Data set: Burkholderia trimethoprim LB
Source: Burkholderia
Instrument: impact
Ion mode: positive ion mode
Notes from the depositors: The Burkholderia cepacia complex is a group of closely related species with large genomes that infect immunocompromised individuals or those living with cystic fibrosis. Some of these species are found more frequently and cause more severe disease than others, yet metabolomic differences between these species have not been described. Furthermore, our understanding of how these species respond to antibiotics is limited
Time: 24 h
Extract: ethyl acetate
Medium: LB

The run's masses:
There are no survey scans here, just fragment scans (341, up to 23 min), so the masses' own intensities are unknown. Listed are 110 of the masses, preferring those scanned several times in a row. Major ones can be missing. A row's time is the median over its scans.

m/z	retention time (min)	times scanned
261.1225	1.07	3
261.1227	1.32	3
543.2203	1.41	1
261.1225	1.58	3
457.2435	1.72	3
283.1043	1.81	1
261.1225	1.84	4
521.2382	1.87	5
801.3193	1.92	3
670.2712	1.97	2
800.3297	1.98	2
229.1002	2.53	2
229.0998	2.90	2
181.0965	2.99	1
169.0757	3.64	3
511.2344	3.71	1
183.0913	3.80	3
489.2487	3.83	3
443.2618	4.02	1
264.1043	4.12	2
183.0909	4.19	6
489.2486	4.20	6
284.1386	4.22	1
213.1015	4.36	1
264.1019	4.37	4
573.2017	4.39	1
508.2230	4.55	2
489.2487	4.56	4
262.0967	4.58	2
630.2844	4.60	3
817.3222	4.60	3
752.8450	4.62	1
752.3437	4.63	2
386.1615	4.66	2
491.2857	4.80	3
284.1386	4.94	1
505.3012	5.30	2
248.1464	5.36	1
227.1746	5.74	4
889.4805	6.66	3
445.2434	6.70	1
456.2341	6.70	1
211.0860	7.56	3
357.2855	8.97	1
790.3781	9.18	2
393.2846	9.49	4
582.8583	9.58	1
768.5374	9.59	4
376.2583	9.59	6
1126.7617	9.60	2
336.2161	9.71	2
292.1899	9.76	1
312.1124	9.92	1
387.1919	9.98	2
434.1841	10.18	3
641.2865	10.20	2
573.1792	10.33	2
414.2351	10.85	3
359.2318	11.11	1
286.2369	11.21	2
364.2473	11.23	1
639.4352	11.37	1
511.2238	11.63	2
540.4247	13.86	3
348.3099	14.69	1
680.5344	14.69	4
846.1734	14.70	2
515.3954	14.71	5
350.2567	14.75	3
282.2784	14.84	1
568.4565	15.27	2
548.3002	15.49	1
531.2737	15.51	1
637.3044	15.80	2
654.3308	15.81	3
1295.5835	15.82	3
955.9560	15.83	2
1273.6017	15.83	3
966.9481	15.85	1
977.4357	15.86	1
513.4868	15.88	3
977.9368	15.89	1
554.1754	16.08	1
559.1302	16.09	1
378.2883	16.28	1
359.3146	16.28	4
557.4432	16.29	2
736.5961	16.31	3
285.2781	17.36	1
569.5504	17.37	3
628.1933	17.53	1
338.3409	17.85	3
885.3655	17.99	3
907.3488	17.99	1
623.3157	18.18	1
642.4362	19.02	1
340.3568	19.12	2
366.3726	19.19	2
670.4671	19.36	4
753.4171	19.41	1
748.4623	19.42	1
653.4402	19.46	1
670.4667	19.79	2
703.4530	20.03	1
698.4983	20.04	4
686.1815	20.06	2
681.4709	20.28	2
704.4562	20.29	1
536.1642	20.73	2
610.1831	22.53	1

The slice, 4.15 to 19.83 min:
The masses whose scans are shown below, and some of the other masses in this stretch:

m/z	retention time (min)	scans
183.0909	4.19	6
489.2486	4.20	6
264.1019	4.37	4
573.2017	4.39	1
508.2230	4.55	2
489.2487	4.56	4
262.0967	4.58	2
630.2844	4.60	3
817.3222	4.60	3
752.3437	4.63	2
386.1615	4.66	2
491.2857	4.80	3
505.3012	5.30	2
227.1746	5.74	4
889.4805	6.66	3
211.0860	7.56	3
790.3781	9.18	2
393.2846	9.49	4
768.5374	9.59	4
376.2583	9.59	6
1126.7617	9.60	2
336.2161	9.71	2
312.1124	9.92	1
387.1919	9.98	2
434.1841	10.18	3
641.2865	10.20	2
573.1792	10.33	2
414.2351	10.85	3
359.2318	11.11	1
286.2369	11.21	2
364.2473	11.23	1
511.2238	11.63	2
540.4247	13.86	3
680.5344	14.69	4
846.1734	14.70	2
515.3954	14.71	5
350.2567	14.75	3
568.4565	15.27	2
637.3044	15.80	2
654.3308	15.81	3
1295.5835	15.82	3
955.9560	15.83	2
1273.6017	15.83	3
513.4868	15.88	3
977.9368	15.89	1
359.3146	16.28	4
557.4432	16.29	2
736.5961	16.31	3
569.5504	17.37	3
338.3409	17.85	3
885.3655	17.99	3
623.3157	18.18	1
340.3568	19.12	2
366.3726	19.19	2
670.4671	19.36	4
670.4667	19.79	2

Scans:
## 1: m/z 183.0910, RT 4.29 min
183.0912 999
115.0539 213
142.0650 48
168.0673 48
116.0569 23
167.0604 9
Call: C12H10N2, seen as [M+H]+. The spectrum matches Harman, Cc1nccc2c1[nH]c1ccccc12 (MSI level 2).

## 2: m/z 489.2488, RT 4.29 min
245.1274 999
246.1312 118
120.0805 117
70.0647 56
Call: Composition C28H33N4O4+; not identified further. Confidence 1.00. Class: Carboxylic acids and derivatives.

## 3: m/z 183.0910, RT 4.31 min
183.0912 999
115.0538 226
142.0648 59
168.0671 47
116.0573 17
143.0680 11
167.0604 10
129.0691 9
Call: Harman, Cc1nccc2c1[nH]c1ccccc12; C12H10N2, [M+H]+. No standard was run. Confidence 0.93. Class: Harmala alkaloids.
Chance of each structure for C12H10N2 [M+H]+:
Harman, Cc1nccc2c1[nH]c1ccccc12 (0.93)
other (0.07)

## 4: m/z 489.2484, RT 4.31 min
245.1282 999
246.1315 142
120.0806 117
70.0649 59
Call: Composition C28H33N4O4+; not identified further. Confidence 1.00. Class: Carboxylic acids and derivatives.

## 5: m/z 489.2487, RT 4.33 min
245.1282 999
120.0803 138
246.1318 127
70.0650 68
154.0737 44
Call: Composition C28H33N4O4+; not identified further. Confidence 1.00.

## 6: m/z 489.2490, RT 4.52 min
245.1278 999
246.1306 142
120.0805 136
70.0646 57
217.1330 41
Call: Composition C28H33N4O4+; not identified further. Confidence 1.00. Class: Carboxylic acids and derivatives.

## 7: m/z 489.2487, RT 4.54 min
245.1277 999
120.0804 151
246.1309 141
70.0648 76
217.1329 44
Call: Composition C28H33N4O4+; not identified further. Confidence 1.00. Class: Carboxylic acids and derivatives.

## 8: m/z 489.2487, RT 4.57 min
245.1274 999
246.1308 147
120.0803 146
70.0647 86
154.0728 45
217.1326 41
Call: Composition C28H33N4O4+; not identified further. Confidence 1.00. Class: Carboxylic acids and derivatives.

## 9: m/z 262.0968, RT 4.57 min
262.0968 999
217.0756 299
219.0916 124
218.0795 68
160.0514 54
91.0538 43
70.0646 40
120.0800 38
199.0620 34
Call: C16H12N3O+; most likely C16H11N3O as [M+H]+. No structure assigned. Confidence 0.90.
Chance of each structure for C16H11N3O [M+H]+:
10H-indolo[3,2-b]quinoline-11-carboxamide, NC(=O)c1c2ccccc2nc2c1[nH]c1ccccc12 (0.49)
5-cyanobenzo[b][1]benzazepine-11-carboxamide, N#CC1=Cc2ccccc2N(C(N)=O)c2ccccc21 (0.03)
other (0.48)

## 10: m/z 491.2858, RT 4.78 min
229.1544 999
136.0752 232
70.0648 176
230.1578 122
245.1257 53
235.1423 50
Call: Composition C25H39N4O6+; not identified further. Confidence 0.99.

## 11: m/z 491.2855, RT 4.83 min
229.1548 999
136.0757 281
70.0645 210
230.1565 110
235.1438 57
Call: Composition C25H39N4O6+; not identified further. Confidence 1.00. Class: Carboxylic acids and derivatives.

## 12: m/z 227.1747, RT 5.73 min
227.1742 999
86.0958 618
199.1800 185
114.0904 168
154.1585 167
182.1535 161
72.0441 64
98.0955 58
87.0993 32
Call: Composition C12H23N2O2+; not identified further. Confidence 1.00. Class: Carboxylic acids and derivatives.

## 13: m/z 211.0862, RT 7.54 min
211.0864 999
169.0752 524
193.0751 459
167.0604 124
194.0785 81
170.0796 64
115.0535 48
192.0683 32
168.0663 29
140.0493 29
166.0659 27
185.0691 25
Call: Putatively 1-acetyl beta carboline (C13H10N2O, [M+H]+): CC(=O)c1nccc2c1[nH]c1ccccc12 Stereochemistry is not determined. Class: Alkaloids and derivatives > Harmala alkaloids.

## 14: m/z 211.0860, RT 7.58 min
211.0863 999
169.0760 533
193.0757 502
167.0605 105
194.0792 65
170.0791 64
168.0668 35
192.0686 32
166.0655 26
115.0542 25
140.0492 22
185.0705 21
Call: C13H10N2O, seen as [M+H]+. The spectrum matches 1-acetyl beta carboline, CC(=O)c1nccc2c1[nH]c1ccccc12 (MSI level 2). (Harmala alkaloids)

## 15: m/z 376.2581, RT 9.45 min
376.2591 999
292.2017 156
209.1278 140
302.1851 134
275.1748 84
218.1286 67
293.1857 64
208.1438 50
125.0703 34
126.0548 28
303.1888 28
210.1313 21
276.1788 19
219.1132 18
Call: Composition C21H34N3O3+; not identified further. Confidence 0.94. Class: Benzene and substituted derivatives.

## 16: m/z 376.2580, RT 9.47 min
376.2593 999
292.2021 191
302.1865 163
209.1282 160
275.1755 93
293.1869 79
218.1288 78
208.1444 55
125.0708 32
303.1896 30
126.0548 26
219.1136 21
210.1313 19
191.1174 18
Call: Composition C21H34N3O3+; not identified further. Confidence 0.94. Class: Benzene and substituted derivatives.

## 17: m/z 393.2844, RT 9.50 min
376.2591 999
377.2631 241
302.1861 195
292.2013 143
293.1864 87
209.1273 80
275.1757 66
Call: Composition C21H37N4O3+; not identified further. Confidence 0.97. Class: Benzene and substituted derivatives.

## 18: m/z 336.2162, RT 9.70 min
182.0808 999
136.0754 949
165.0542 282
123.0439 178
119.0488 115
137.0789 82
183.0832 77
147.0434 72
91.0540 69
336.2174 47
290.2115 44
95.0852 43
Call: C19H29NO4, seen as [M+H]+. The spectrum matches C10:0 N-Acyl Tyrosine, CCCCCCCCCC(=O)NC(Cc1ccc(O)cc1)C(=O)O (MSI level 2).

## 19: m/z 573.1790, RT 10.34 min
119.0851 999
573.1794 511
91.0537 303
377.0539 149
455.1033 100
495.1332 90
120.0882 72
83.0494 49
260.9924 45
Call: Level 4: C25H24F3N8O5+.

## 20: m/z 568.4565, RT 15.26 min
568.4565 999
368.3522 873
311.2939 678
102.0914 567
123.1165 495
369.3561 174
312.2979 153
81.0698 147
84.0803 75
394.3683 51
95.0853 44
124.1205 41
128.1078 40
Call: C33H62NO6+; most likely C33H61NO6 as [M+H]+. No structure assigned. Confidence 0.97.
Chance of each structure for C33H61NO6 [M+H]+:
CCCCCCCCCCCCCCCCCC(=O)OCCN1C(C)(C)CC(OC(=O)CCC(=O)O)CC1(C)C (in silico) (0.22)
other (0.78)

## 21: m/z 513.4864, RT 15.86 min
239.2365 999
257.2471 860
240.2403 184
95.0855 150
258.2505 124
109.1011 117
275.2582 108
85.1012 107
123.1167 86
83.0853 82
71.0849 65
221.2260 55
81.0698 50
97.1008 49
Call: Composition C32H65O4+; not identified further. Confidence 1.00.

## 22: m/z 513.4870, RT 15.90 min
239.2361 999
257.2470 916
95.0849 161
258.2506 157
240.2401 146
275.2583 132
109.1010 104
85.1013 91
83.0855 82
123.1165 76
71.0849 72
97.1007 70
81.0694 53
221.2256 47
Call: Composition C32H65O4+; not identified further. Confidence 1.00. Class: Fatty Acyls.

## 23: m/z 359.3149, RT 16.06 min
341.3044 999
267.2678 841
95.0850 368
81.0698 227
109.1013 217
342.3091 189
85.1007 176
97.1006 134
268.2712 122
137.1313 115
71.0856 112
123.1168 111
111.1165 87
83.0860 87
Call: C21H42O4, [M+H]+: MG 18:0 or an isomer (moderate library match). Compound class: monoacylglycerol.

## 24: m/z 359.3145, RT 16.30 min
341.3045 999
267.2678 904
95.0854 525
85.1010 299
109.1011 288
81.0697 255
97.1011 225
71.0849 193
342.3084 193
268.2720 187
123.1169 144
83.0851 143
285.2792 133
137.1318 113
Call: Tentative: MG 18:0 (C21H42O4, [M+H]+). Branching and the place of the chain on the backbone are not determined. Belongs to monoacylglycerol.

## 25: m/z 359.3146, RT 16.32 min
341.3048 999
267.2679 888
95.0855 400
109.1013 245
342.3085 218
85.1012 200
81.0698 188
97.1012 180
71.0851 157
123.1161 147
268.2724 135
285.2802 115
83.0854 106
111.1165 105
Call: Tentative: MG 18:0 (C21H42O4, [M+H]+). Branching and the place of the chain on the backbone are not determined.

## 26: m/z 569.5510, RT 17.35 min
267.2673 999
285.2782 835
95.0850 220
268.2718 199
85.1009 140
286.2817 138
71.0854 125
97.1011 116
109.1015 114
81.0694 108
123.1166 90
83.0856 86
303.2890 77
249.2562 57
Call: Composition C36H73O4+; not identified further. Confidence 1.00.

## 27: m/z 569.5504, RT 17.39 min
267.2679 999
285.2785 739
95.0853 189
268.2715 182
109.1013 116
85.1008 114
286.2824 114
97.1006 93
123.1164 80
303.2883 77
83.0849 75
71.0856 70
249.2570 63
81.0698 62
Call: Composition C36H73O4+; not identified further. Confidence 1.00.

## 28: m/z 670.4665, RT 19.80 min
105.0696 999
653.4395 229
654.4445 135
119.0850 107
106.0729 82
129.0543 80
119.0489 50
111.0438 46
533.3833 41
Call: Tentative composition C40H64NO7+. Confidence 0.77.

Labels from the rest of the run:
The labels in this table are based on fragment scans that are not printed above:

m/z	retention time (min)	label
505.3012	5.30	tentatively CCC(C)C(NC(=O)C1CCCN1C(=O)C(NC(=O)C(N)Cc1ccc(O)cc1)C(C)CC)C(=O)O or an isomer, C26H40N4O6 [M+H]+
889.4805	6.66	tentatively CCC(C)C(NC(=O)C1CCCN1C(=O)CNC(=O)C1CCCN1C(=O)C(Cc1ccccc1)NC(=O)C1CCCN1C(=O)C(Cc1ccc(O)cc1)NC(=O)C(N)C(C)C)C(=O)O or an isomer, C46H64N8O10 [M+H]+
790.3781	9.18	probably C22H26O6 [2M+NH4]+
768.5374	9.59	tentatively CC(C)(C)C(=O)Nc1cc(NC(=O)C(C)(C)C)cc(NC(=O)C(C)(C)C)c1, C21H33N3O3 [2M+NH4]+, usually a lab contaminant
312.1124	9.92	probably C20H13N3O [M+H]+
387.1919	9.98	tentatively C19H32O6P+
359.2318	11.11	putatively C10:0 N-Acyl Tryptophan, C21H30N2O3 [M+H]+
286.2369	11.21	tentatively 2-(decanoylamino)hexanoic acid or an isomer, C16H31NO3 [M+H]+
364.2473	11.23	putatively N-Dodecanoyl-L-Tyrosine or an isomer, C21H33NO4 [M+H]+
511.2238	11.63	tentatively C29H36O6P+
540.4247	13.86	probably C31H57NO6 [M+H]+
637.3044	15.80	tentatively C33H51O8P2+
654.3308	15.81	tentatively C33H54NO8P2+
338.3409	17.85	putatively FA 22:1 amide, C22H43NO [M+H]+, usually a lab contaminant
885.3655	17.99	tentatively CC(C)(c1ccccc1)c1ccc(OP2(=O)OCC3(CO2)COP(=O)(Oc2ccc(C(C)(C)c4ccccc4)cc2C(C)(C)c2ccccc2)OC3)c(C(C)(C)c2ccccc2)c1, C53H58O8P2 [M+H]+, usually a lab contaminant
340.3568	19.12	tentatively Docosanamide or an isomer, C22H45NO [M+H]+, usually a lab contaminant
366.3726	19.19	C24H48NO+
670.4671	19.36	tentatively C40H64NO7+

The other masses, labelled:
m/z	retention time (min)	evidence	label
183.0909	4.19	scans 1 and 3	putatively Harman, C12H10N2 [M+H]+
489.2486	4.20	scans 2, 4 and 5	C28H33N4O4+
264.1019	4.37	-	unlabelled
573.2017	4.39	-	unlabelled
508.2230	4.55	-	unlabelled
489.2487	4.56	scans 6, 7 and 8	C28H33N4O4+
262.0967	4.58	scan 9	probably C16H11N3O [M+H]+
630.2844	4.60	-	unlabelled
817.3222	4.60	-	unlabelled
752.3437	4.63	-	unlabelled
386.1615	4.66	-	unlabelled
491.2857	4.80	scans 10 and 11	C25H39N4O6+
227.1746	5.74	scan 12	C12H23N2O2+
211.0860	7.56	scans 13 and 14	putatively 1-acetyl beta carboline, C13H10N2O [M+H]+
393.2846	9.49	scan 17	C21H37N4O3+
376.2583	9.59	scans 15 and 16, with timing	probably [M+H]+ of the molecule that gives 768.5374 (C21H33N3O3), usually a lab contaminant
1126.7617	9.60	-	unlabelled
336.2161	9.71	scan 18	putatively C10:0 N-Acyl Tyrosine, C19H29NO4 [M+H]+
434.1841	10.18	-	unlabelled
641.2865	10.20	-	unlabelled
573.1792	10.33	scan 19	C25H24F3N8O5+
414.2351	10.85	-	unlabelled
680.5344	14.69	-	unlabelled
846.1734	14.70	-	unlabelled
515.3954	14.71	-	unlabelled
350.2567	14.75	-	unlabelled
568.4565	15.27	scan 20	probably C33H61NO6 [M+H]+
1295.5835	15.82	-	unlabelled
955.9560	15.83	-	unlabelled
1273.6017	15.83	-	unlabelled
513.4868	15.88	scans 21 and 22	C32H65O4+
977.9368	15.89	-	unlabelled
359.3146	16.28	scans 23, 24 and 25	tentatively MG 18:0 or an isomer, C21H42O4 [M+H]+
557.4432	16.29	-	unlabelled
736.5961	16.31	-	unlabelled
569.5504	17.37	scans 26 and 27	C36H73O4+
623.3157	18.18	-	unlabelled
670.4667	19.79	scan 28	tentatively C40H64NO7+

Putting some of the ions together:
- At 9.59 min, 2 masses probably come from one molecule, tentatively CC(C)(C)C(=O)Nc1cc(NC(=O)C(C)(C)C)cc(NC(=O)C(C)(C)C)c1 (C21H33N3O3), usually a lab contaminant: 768.5374 [2M+NH4]+ and 376.2583 [M+H]+.